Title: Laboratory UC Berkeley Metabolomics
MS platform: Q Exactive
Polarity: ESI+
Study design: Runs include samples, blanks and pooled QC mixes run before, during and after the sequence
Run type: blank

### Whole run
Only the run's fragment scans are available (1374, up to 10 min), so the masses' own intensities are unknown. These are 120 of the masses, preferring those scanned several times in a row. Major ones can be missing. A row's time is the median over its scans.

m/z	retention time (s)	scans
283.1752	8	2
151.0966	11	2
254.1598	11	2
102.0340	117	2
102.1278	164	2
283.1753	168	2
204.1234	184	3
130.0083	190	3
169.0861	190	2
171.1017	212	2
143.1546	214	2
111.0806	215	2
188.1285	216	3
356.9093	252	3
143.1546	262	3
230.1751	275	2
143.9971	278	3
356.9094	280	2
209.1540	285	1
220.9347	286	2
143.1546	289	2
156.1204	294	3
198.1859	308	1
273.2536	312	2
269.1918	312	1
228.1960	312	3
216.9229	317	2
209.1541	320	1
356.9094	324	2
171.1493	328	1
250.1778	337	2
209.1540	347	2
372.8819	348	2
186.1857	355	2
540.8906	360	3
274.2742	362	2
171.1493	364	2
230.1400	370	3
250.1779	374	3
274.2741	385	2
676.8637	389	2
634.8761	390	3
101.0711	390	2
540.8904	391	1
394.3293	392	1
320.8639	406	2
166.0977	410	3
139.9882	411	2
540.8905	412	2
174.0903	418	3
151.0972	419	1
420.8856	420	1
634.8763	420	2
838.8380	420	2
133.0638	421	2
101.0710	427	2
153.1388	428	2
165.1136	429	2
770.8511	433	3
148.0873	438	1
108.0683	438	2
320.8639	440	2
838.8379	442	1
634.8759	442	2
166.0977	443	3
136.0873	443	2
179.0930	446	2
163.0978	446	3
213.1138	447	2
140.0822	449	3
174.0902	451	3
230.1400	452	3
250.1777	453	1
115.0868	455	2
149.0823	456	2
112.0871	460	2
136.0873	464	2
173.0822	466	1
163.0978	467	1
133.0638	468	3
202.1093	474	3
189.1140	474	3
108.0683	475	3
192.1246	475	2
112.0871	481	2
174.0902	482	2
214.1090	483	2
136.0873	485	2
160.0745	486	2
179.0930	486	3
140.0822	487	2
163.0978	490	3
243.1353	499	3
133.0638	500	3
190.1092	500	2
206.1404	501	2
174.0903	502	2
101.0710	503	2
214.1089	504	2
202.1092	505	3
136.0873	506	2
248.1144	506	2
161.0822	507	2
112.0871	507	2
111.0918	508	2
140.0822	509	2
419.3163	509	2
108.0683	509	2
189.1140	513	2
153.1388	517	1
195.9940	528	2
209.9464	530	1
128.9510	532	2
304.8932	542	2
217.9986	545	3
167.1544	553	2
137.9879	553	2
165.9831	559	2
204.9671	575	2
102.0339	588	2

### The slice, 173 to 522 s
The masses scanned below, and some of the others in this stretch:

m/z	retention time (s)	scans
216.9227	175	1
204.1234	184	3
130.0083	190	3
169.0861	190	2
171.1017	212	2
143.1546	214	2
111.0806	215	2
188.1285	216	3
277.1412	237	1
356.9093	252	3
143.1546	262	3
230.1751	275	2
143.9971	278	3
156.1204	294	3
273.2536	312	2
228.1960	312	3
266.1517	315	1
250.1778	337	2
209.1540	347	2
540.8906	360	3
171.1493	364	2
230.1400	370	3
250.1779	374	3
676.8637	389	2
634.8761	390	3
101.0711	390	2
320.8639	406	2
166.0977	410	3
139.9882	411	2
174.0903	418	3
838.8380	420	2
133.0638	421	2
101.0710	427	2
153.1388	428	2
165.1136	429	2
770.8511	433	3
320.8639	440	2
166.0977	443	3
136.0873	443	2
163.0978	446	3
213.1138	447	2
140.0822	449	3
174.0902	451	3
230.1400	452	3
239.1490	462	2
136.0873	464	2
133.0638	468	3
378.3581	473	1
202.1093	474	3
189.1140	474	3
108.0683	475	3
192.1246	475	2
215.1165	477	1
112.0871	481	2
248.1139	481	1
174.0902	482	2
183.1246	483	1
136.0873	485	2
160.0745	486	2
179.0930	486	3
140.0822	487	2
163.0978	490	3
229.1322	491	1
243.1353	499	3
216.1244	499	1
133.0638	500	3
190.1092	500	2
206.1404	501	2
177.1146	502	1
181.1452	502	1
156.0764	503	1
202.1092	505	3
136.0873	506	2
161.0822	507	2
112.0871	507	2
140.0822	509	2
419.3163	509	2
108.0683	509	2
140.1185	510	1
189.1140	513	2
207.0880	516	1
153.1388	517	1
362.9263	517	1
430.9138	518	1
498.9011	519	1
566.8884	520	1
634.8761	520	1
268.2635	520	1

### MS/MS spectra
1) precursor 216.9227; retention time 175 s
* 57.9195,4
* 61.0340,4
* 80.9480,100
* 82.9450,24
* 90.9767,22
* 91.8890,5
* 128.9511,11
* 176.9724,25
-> Reads as salt cluster ion (C2O2ClF3Na3+).

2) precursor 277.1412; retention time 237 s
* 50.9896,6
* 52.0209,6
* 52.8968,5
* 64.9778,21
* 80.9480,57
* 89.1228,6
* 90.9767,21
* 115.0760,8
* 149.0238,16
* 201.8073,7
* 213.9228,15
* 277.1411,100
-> Composition C14H22NaO4+; not identified further. Another ion of the same compound would help confirm this.

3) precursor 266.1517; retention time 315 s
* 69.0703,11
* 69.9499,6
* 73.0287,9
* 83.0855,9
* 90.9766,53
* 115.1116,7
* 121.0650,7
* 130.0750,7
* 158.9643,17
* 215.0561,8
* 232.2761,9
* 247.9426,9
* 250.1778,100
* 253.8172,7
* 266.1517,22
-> Composition C13H25KNO2+; not identified further. Another ion of the same compound would help confirm this. Much of the strong signal is not assigned to this ion.

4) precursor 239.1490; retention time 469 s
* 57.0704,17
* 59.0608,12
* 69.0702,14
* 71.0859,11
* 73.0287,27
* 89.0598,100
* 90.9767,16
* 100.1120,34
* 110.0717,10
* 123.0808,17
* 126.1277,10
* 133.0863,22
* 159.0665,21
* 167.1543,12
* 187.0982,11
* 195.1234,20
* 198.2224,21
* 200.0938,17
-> Tentatively pentaethylene glycol, OCCOCCOCCOCCOCCO or a related isomer (C10H22O6, [M+H]+).
Peaks:
57.0704 = C4H9+ loss of C6H14O6
69.0702 = C5H9+
71.0859 = C5H11+ loss of C5H12O6
73.0287 = C3H5O2+
89.0598 = C4H9O2+ loss of C6H14O4
123.0808 = C8H11O+
133.0863 = C6H13O3+ loss of C4H10O3
195.1234 = C8H19O5+ loss of C2H4O
Possible structures for C10H22O6 [M+H]+ (probability):
pentaethylene glycol, OCCOCCOCCOCCOCCO (0.43)
4-[2-[2-(2-hydroxyethoxy)ethoxy]ethoxy]butane-1,3-diol, OCCOCCOCCOCC(O)CCO (0.04)
3-[3-(2-hydroxy-3-methoxypropoxy)propoxy]propane-1,2-diol, COCC(O)COCCCOCC(O)CO (0.03)
something else (0.50)

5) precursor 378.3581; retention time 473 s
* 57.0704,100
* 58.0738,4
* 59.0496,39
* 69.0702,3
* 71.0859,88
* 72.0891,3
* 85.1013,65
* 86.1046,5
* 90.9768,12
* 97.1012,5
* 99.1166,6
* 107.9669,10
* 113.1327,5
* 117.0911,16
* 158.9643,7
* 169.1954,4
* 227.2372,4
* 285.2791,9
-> Tentatively 1-[1-(1-dodecoxypropan-2-yloxy)propan-2-yloxy]propan-2-ol, CCCCCCCCCCCCOCC(C)OCC(C)OCC(C)O or a related isomer (C21H44O4, [M+NH4]+). Class: Organooxygen compounds.
Peaks:
57.0704 = C4H9+
59.0496 = C3H7O+
71.0859 = C5H11+
85.1013 = C6H13+
97.1012 = C7H13+
99.1166 = C7H15+
113.1327 = C8H17+
117.0911 = C6H13O2+
285.2791 = C18H37O2+

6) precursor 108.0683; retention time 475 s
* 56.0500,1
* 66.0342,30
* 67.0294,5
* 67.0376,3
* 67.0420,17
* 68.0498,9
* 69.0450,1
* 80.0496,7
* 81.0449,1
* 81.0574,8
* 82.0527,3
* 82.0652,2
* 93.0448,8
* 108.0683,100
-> Neutral losses: HCN to 81.0574. By mass alone: 93.0448 C5H5N2+, 80.0496 C5H6N+, 68.0498 C4H6N+, 67.0294 C3H3N2+, 66.0342 C4H4N+.

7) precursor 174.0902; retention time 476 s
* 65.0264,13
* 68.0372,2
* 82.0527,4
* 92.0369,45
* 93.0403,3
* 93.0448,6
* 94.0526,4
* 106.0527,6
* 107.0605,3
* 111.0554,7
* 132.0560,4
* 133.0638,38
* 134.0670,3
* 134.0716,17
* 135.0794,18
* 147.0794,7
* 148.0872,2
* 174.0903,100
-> Neutral losses: HCN to 147.0794. By mass alone: 134.0716 C7H8N3+, 107.0605 C6H7N2+.

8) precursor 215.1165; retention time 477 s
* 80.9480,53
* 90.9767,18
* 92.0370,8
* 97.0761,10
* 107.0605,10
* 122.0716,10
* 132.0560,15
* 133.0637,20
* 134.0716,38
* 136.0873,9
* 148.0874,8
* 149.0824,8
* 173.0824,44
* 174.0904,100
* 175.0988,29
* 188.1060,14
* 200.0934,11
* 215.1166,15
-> Neutral losses: HCN to 188.1060. By mass alone: 173.0824 C9H9N4+, 149.0824 C7H9N4+, 107.0605 C6H7N2+, 97.0761 C5H9N2+.

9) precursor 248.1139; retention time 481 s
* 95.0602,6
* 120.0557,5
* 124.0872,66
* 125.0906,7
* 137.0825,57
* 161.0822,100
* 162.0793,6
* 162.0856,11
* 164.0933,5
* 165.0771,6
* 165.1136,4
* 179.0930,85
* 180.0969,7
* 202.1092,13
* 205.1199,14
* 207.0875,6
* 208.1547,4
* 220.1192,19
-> Best ion formula, uncertain: C11H14N5O2+.
Peaks:
95.0602 = C5H7N2+ loss of C6H7N3O2
120.0557 = C6H6N3+ loss of C5H8N2O2
124.0872 = C6H10N3+ loss of C5H4N2O2
137.0825 = C6H9N4+ loss of C5H5NO2
161.0822 = C8H9N4+ loss of C3H5NO2
164.0933 = C7H10N5+ loss of C4H4O2
165.0771 = C7H9N4O+ loss of C4H5NO
165.1136 = C8H13N4+ loss of C3HNO2
179.0930 = C8H11N4O+ loss of C3H3NO
202.1092 = C10H12N5+ loss of CH2O2
207.0875 = C9H11N4O2+ loss of C2H3N
220.1192 = C10H14N5O+ loss of CO

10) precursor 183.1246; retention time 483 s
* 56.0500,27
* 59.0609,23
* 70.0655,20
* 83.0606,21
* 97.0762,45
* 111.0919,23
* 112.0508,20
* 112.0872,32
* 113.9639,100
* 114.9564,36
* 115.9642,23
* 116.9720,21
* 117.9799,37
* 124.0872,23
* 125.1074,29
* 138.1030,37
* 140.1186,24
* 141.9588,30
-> Best ion formula, uncertain: C8H15N4O+. This spectrum alone may not be enough to confirm it.
Peaks:
56.0500 = C3H6N+ loss of C5H9N3O
59.0609 = C2H7N2+ loss of C6H8N2O
70.0655 = C4H8N+ loss of C4H7N3O
83.0606 = C4H7N2+ loss of C4H8N2O
97.0762 = C5H9N2+ loss of C3H6N2O
111.0919 = C6H11N2+ loss of C2H4N2O
112.0508 = C4H6N3O+ loss of C4H9N
112.0872 = C5H10N3+ loss of C3H5NO
124.0872 = C6H10N3+ loss of C2H5NO
125.1074 = C7H13N2+ loss of CH2N2O
138.1030 = C7H12N3+ loss of CH3NO
140.1186 = C7H14N3+ loss of HNCO

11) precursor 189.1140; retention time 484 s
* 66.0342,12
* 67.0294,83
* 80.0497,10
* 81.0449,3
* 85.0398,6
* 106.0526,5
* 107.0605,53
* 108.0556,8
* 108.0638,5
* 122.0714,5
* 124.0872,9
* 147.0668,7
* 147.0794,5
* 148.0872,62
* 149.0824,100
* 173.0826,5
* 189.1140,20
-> Best ion formula, uncertain: C10H13N4+. A better scan would help confirm this.
Peaks:
66.0342 = C4H4N+ loss of C6H9N3
67.0294 = C3H3N2+ loss of C7H10N2
80.0497 = C5H6N+ loss of C5H7N3
107.0605 = C6H7N2+ loss of C4H6N2
108.0556 = C5H6N3+ loss of C5H7N
122.0714 = C6H8N3+ loss of C4H5N
124.0872 = C6H10N3+ loss of C4H3N
147.0668 = C7H7N4+ loss of C3H6
148.0872 = C8H10N3+ loss of C2H3N
149.0824 = C7H9N4+ loss of C3H4
173.0826 = C9H9N4+ loss of CH4
189.1140 = C10H13N4+ (precursor)

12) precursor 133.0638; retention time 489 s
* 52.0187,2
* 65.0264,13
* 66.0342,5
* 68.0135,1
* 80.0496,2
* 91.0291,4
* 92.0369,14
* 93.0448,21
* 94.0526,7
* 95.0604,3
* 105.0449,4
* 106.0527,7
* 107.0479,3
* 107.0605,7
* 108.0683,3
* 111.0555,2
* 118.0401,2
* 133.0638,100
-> Neutral losses: HCN to 106.0527. By mass alone: 118.0401 C6H4N3+, 105.0449 C6H5N2+, 93.0448 C5H5N2+, 91.0291 C5H3N2+, 66.0342 C4H4N+.

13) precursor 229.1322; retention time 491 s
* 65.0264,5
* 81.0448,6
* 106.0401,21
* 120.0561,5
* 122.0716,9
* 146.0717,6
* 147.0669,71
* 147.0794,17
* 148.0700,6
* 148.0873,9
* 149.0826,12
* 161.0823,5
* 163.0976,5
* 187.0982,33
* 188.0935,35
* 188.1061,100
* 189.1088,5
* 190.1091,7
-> By mass alone: 161.0823 C8H9N4+, 81.0448 C4H5N2+.

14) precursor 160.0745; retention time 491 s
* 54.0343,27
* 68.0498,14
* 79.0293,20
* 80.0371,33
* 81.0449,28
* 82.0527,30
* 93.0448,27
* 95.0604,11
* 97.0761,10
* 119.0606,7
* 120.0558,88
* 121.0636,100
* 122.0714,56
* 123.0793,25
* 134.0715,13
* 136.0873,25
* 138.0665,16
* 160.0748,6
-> By mass alone: 120.0558 C6H6N3+, 119.0606 C7H7N2+, 97.0761 C5H9N2+, 93.0448 C5H5N2+, 68.0498 C4H6N+, 54.0343 C3H4N+.

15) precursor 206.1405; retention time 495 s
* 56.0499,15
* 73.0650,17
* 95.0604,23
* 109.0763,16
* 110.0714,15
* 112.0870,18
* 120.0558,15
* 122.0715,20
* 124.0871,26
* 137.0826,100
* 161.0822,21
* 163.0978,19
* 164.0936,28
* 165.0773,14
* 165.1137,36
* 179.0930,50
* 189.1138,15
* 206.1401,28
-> Best ion formula, uncertain: C10H16N5+.
Peaks:
56.0499 = C3H6N+ loss of C7H10N4
95.0604 = C5H7N2+ loss of C5H9N3
109.0763 = C6H9N2+ loss of C4H7N3
110.0714 = C5H8N3+ loss of C5H8N2
112.0870 = C5H10N3+ loss of C5H6N2
120.0558 = C6H6N3+ loss of C4H10N2
122.0715 = C6H8N3+ loss of C4H8N2
124.0871 = C6H10N3+ loss of C4H6N2
137.0826 = C6H9N4+ loss of C4H7N
161.0822 = C8H9N4+ loss of C2H7N
163.0978 = C8H11N4+ loss of C2H5N
164.0936 = C7H10N5+ loss of C3H6
165.1137 = C8H13N4+ loss of C2H3N
189.1138 = C10H13N4+ loss of NH3
206.1401 = C10H16N5+ (precursor)

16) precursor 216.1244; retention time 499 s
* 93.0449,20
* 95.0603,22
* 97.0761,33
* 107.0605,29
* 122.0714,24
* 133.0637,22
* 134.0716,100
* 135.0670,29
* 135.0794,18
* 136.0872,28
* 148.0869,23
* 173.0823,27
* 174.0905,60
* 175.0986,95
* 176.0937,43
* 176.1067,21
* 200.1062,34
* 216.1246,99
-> Composition C11H14N5+; not identified further. A better scan would help confirm this.
Peaks:
93.0449 = C5H5N2+ loss of C6H9N3
95.0603 = C5H7N2+ loss of C6H7N3
97.0761 = C5H9N2+ loss of C6H5N3
107.0605 = C6H7N2+ loss of C5H7N3
122.0714 = C6H8N3+ loss of C5H6N2
133.0637 = C7H7N3+•
134.0716 = C7H8N3+ loss of C4H6N2
135.0670 = C6H7N4+ loss of C5H7N
135.0794 = C7H9N3+•
136.0872 = C7H10N3+ loss of C4H4N2
148.0869 = C8H10N3+ loss of C3H4N2
173.0823 = C9H9N4+ loss of C2H5N
174.0905 = C9H10N4+•
175.0986 = C9H11N4+ loss of C2H3N
176.0937 = C8H10N5+ loss of C3H4
176.1067 = C9H12N4+•
200.1062 = C11H12N4+•
216.1246 = C11H14N5+ (precursor)

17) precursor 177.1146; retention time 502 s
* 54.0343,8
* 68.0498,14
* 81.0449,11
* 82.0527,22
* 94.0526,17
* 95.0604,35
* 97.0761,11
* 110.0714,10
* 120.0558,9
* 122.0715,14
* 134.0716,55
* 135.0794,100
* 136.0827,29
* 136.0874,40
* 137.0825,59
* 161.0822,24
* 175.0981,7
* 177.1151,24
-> By mass alone: 134.0716 C7H8N3+, 122.0715 C6H8N3+, 120.0558 C6H6N3+, 110.0714 C5H8N3+, 97.0761 C5H9N2+, 95.0604 C5H7N2+, 81.0449 C4H5N2+, 68.0498 C4H6N+, 54.0343 C3H4N+.

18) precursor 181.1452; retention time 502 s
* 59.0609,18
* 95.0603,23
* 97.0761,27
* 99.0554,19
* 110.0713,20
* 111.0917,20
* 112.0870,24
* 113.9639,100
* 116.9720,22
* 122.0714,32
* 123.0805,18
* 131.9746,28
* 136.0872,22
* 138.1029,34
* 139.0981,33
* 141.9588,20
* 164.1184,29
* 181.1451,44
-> Best ion formula, uncertain: C9H17N4+. Another ion of the same compound would help confirm this.
Peaks:
59.0609 = C2H7N2+ loss of C7H10N2
95.0603 = C5H7N2+ loss of C4H10N2
97.0761 = C5H9N2+ loss of C4H8N2
110.0713 = C5H8N3+ loss of C4H9N
111.0917 = C6H11N2+ loss of C3H6N2
112.0870 = C5H10N3+ loss of C4H7N
122.0714 = C6H8N3+ loss of C3H9N
136.0872 = C7H10N3+ loss of C2H7N
138.1029 = C7H12N3+ loss of C2H5N
139.0981 = C6H11N4+ loss of C3H6
164.1184 = C9H14N3+ loss of NH3
181.1451 = C9H17N4+ (precursor)

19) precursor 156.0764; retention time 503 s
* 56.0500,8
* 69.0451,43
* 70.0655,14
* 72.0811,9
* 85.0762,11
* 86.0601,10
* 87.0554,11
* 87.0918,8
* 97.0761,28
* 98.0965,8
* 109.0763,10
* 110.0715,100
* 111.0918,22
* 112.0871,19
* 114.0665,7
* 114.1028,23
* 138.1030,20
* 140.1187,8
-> Tentatively histidine, NC(Cc1c[nH]cn1)C(=O)O (C6H9N3O2, [M+H]+).
Peaks:
56.0500 = C3H6N+ loss of C3H4N2O2
69.0451 = C3H5N2+ loss of C3H5NO2
70.0655 = C4H8N+ loss of C2H2N2O2
72.0811 = C4H10N+ loss of C2N2O2
85.0762 = C4H9N2+ loss of C2HNO2
86.0601 = C4H8NO+ loss of C2H2N2O
87.0554 = C3H7N2O+ loss of C3H3NO
97.0761 = C5H9N2+ loss of CHNO2
110.0715 = C5H8N3+ loss of CH2O2
112.0871 = C5H10N3+ loss of CO2
114.0665 = C4H8N3O+ loss of C2H2O
Possible structures for C6H9N3O2 [M+H]+ (probability):
histidine, NC(Cc1c[nH]cn1)C(=O)O (0.63)
something else (0.37)

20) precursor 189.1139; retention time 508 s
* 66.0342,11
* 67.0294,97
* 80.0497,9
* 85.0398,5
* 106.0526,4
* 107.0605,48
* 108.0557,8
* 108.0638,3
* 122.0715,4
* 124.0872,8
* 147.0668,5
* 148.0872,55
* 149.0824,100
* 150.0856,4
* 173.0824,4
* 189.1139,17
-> Best ion formula, uncertain: C10H13N4+. A better scan would help confirm this.
Peaks:
66.0342 = C4H4N+ loss of C6H9N3
67.0294 = C3H3N2+ loss of C7H10N2
80.0497 = C5H6N+ loss of C5H7N3
107.0605 = C6H7N2+ loss of C4H6N2
108.0557 = C5H6N3+ loss of C5H7N
124.0872 = C6H10N3+ loss of C4H3N
147.0668 = C7H7N4+ loss of C3H6
148.0872 = C8H10N3+ loss of C2H3N
149.0824 = C7H9N4+ loss of C3H4
173.0824 = C9H9N4+ loss of CH4
189.1139 = C10H13N4+ (precursor)

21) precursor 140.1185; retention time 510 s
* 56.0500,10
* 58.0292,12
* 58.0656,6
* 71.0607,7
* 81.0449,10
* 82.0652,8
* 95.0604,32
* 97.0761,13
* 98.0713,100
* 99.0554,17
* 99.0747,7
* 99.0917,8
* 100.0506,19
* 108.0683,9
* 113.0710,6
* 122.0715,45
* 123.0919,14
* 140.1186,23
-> Likely formula C7H13N3 ([M+H]+, ion C7H14N3+).
Peaks:
56.0500 = C3H6N+ loss of C4H8N2
58.0656 = C3H8N+ loss of C4H6N2
71.0607 = C3H7N2+ loss of C4H7N
81.0449 = C4H5N2+ loss of C3H9N
82.0652 = C5H8N+ loss of C2H6N2
95.0604 = C5H7N2+ loss of C2H7N
97.0761 = C5H9N2+ loss of C2H5N
98.0713 = C4H8N3+ loss of C3H6
99.0917 = C5H11N2+ loss of C2H3N
123.0919 = C7H11N2+ loss of NH3
140.1186 = C7H14N3+ (precursor)

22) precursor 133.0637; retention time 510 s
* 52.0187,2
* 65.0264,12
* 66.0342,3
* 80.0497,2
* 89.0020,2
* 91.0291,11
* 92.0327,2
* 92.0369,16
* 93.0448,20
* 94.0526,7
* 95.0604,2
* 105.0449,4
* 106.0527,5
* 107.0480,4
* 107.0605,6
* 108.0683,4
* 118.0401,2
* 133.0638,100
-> Neutral losses: HCN to 106.0527. By mass alone: 118.0401 C6H4N3+, 105.0449 C6H5N2+, 93.0448 C5H5N2+, 91.0291 C5H3N2+, 66.0342 C4H4N+.

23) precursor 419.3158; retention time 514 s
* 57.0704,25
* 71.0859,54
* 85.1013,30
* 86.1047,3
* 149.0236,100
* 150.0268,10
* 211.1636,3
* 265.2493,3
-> Ranked ion formulas (unconfirmed): C26H43O4+ 0.84. Top candidate: [M+H]+ of C26H42O4. If C26H43O4+: assigned product ions: 149.0236 C8H5O3+, 85.1013 C6H13+, 71.0859 C5H11+, 57.0704 C4H9+. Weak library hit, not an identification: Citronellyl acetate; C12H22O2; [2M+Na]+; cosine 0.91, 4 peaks.

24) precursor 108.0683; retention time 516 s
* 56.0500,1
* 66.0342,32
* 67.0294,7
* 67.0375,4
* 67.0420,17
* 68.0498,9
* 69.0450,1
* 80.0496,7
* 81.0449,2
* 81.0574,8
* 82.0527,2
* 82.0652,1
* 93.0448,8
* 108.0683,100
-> Neutral losses: HCN to 81.0574. By mass alone: 93.0448 C5H5N2+, 81.0449 C4H5N2+, 80.0496 C5H6N+, 68.0498 C4H6N+, 67.0294 C3H3N2+, 66.0342 C4H4N+.

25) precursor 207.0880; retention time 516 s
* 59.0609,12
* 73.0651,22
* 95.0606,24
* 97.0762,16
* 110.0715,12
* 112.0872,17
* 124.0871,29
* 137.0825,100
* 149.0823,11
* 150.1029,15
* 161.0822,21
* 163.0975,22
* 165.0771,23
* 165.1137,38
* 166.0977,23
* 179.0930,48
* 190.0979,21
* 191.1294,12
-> Best ion formula, uncertain: C9H11N4O2+.
Peaks:
59.0609 = C2H7N2+ loss of C7H4N2O2
95.0606 = C5H7N2+ loss of C4H4N2O2
97.0762 = C5H9N2+ loss of C4H2N2O2
110.0715 = C5H8N3+ loss of C4H3NO2
124.0871 = C6H10N3+ loss of C3HNO2
137.0825 = C6H9N4+ loss of C3H2O2
149.0823 = C7H9N4+ loss of C2H2O2
161.0822 = C8H9N4+ loss of CH2O2
163.0975 = C8H11N4+ loss of CO2
165.0771 = C7H9N4O+ loss of C2H2O
179.0930 = C8H11N4O+ loss of CO

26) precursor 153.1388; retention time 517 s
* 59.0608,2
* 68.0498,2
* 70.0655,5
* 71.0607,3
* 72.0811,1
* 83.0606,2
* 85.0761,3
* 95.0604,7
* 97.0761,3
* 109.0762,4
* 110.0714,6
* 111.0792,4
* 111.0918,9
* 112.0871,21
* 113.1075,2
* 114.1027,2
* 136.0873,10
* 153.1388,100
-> Best ion formula, uncertain: C9H17N2+.

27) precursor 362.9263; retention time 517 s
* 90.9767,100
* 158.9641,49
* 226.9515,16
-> Reads as salt cluster ion.

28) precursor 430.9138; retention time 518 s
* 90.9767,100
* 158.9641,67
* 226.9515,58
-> Reads as salt cluster ion.

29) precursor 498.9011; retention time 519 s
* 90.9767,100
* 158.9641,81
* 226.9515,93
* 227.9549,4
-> Reads as salt cluster ion.

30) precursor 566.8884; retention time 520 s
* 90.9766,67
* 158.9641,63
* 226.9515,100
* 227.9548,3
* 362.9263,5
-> Reads as salt cluster ion.

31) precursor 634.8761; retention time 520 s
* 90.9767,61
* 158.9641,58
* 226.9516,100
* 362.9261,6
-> Reads as salt cluster ion.

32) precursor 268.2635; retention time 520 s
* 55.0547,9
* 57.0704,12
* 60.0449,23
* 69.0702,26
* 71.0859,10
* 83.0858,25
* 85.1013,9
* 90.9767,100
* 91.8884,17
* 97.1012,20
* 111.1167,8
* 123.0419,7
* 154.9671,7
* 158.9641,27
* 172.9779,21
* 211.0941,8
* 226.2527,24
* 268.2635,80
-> Best ion formula, uncertain: C17H34NO+. A better scan would help confirm this.

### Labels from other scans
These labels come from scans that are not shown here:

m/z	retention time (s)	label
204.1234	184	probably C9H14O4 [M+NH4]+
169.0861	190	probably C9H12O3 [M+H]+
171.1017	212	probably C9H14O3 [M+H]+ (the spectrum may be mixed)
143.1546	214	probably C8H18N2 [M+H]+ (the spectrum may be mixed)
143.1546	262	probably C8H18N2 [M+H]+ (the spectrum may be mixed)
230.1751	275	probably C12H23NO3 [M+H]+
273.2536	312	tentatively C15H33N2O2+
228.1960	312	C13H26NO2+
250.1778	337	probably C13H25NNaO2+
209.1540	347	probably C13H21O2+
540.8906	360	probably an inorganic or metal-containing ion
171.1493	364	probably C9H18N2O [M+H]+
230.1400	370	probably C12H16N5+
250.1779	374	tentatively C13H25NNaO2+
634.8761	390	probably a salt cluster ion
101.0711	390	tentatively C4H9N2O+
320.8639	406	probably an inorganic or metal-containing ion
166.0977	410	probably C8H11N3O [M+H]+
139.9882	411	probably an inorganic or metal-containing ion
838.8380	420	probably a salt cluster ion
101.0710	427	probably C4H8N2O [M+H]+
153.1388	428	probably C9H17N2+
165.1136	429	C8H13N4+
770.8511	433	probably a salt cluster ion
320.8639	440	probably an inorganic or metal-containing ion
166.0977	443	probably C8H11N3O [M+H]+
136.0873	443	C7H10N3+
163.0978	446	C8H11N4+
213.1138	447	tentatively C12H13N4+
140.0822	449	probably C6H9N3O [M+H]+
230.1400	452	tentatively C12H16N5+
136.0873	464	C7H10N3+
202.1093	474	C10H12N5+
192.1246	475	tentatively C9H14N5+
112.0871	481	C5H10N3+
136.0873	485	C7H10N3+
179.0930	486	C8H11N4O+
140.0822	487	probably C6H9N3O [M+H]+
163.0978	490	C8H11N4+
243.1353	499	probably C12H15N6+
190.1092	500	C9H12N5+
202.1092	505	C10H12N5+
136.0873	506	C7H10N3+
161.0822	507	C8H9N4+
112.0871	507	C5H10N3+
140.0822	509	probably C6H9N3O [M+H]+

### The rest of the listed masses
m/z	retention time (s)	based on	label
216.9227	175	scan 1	probably a salt cluster ion
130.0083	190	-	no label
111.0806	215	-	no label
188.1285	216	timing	probably [M+NH4]+ of the molecule that gives 171.1017 (C9H14O3)
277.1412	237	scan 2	probably C14H22NaO4+
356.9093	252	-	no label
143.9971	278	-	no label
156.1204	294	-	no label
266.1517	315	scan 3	probably C13H25KNO2+ (the spectrum may be mixed)
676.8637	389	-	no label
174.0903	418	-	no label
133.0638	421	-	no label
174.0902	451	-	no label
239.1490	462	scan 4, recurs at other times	tentatively pentaethylene glycol or an isomer, C10H22O6 [M+H]+, usually a lab contaminant (perhaps background, or a peak's tail)
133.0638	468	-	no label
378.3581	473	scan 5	tentatively 1-[1-(1-dodecoxypropan-2-yloxy)propan-2-yloxy]propan-2-ol or an isomer, C21H44O4 [M+NH4]+, usually a lab contaminant
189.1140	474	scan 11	tentatively C10H13N4+
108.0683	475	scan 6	no label
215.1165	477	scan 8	no label
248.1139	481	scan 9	tentatively C11H14N5O2+
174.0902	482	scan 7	no label
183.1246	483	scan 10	tentatively C8H15N4O+
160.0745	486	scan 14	no label
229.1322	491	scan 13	no label
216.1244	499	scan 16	probably C11H14N5+
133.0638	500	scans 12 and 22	no label
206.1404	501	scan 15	tentatively C10H16N5+
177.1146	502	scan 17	no label
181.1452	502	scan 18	tentatively C9H17N4+
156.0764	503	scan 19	tentatively histidine, C6H9N3O2 [M+H]+
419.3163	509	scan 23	no label
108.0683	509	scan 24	no label
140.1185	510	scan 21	probably C7H13N3 [M+H]+
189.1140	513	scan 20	tentatively C10H13N4+
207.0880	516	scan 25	tentatively C9H11N4O2+
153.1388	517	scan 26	tentatively C9H17N2+
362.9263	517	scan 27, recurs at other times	probably a salt cluster ion (perhaps background, or a peak's tail)
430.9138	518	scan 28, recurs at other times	probably a salt cluster ion (perhaps background, or a peak's tail)
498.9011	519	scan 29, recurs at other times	probably a salt cluster ion (perhaps background, or a peak's tail)
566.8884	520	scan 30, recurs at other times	probably a salt cluster ion (perhaps background, or a peak's tail)
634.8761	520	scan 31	probably a salt cluster ion
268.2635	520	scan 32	tentatively C17H34NO+

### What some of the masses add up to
- At 212 s, 2 masses probably come from one molecule, C9H14O3: 171.1017 [M+H]+ and 188.1285 [M+NH4]+.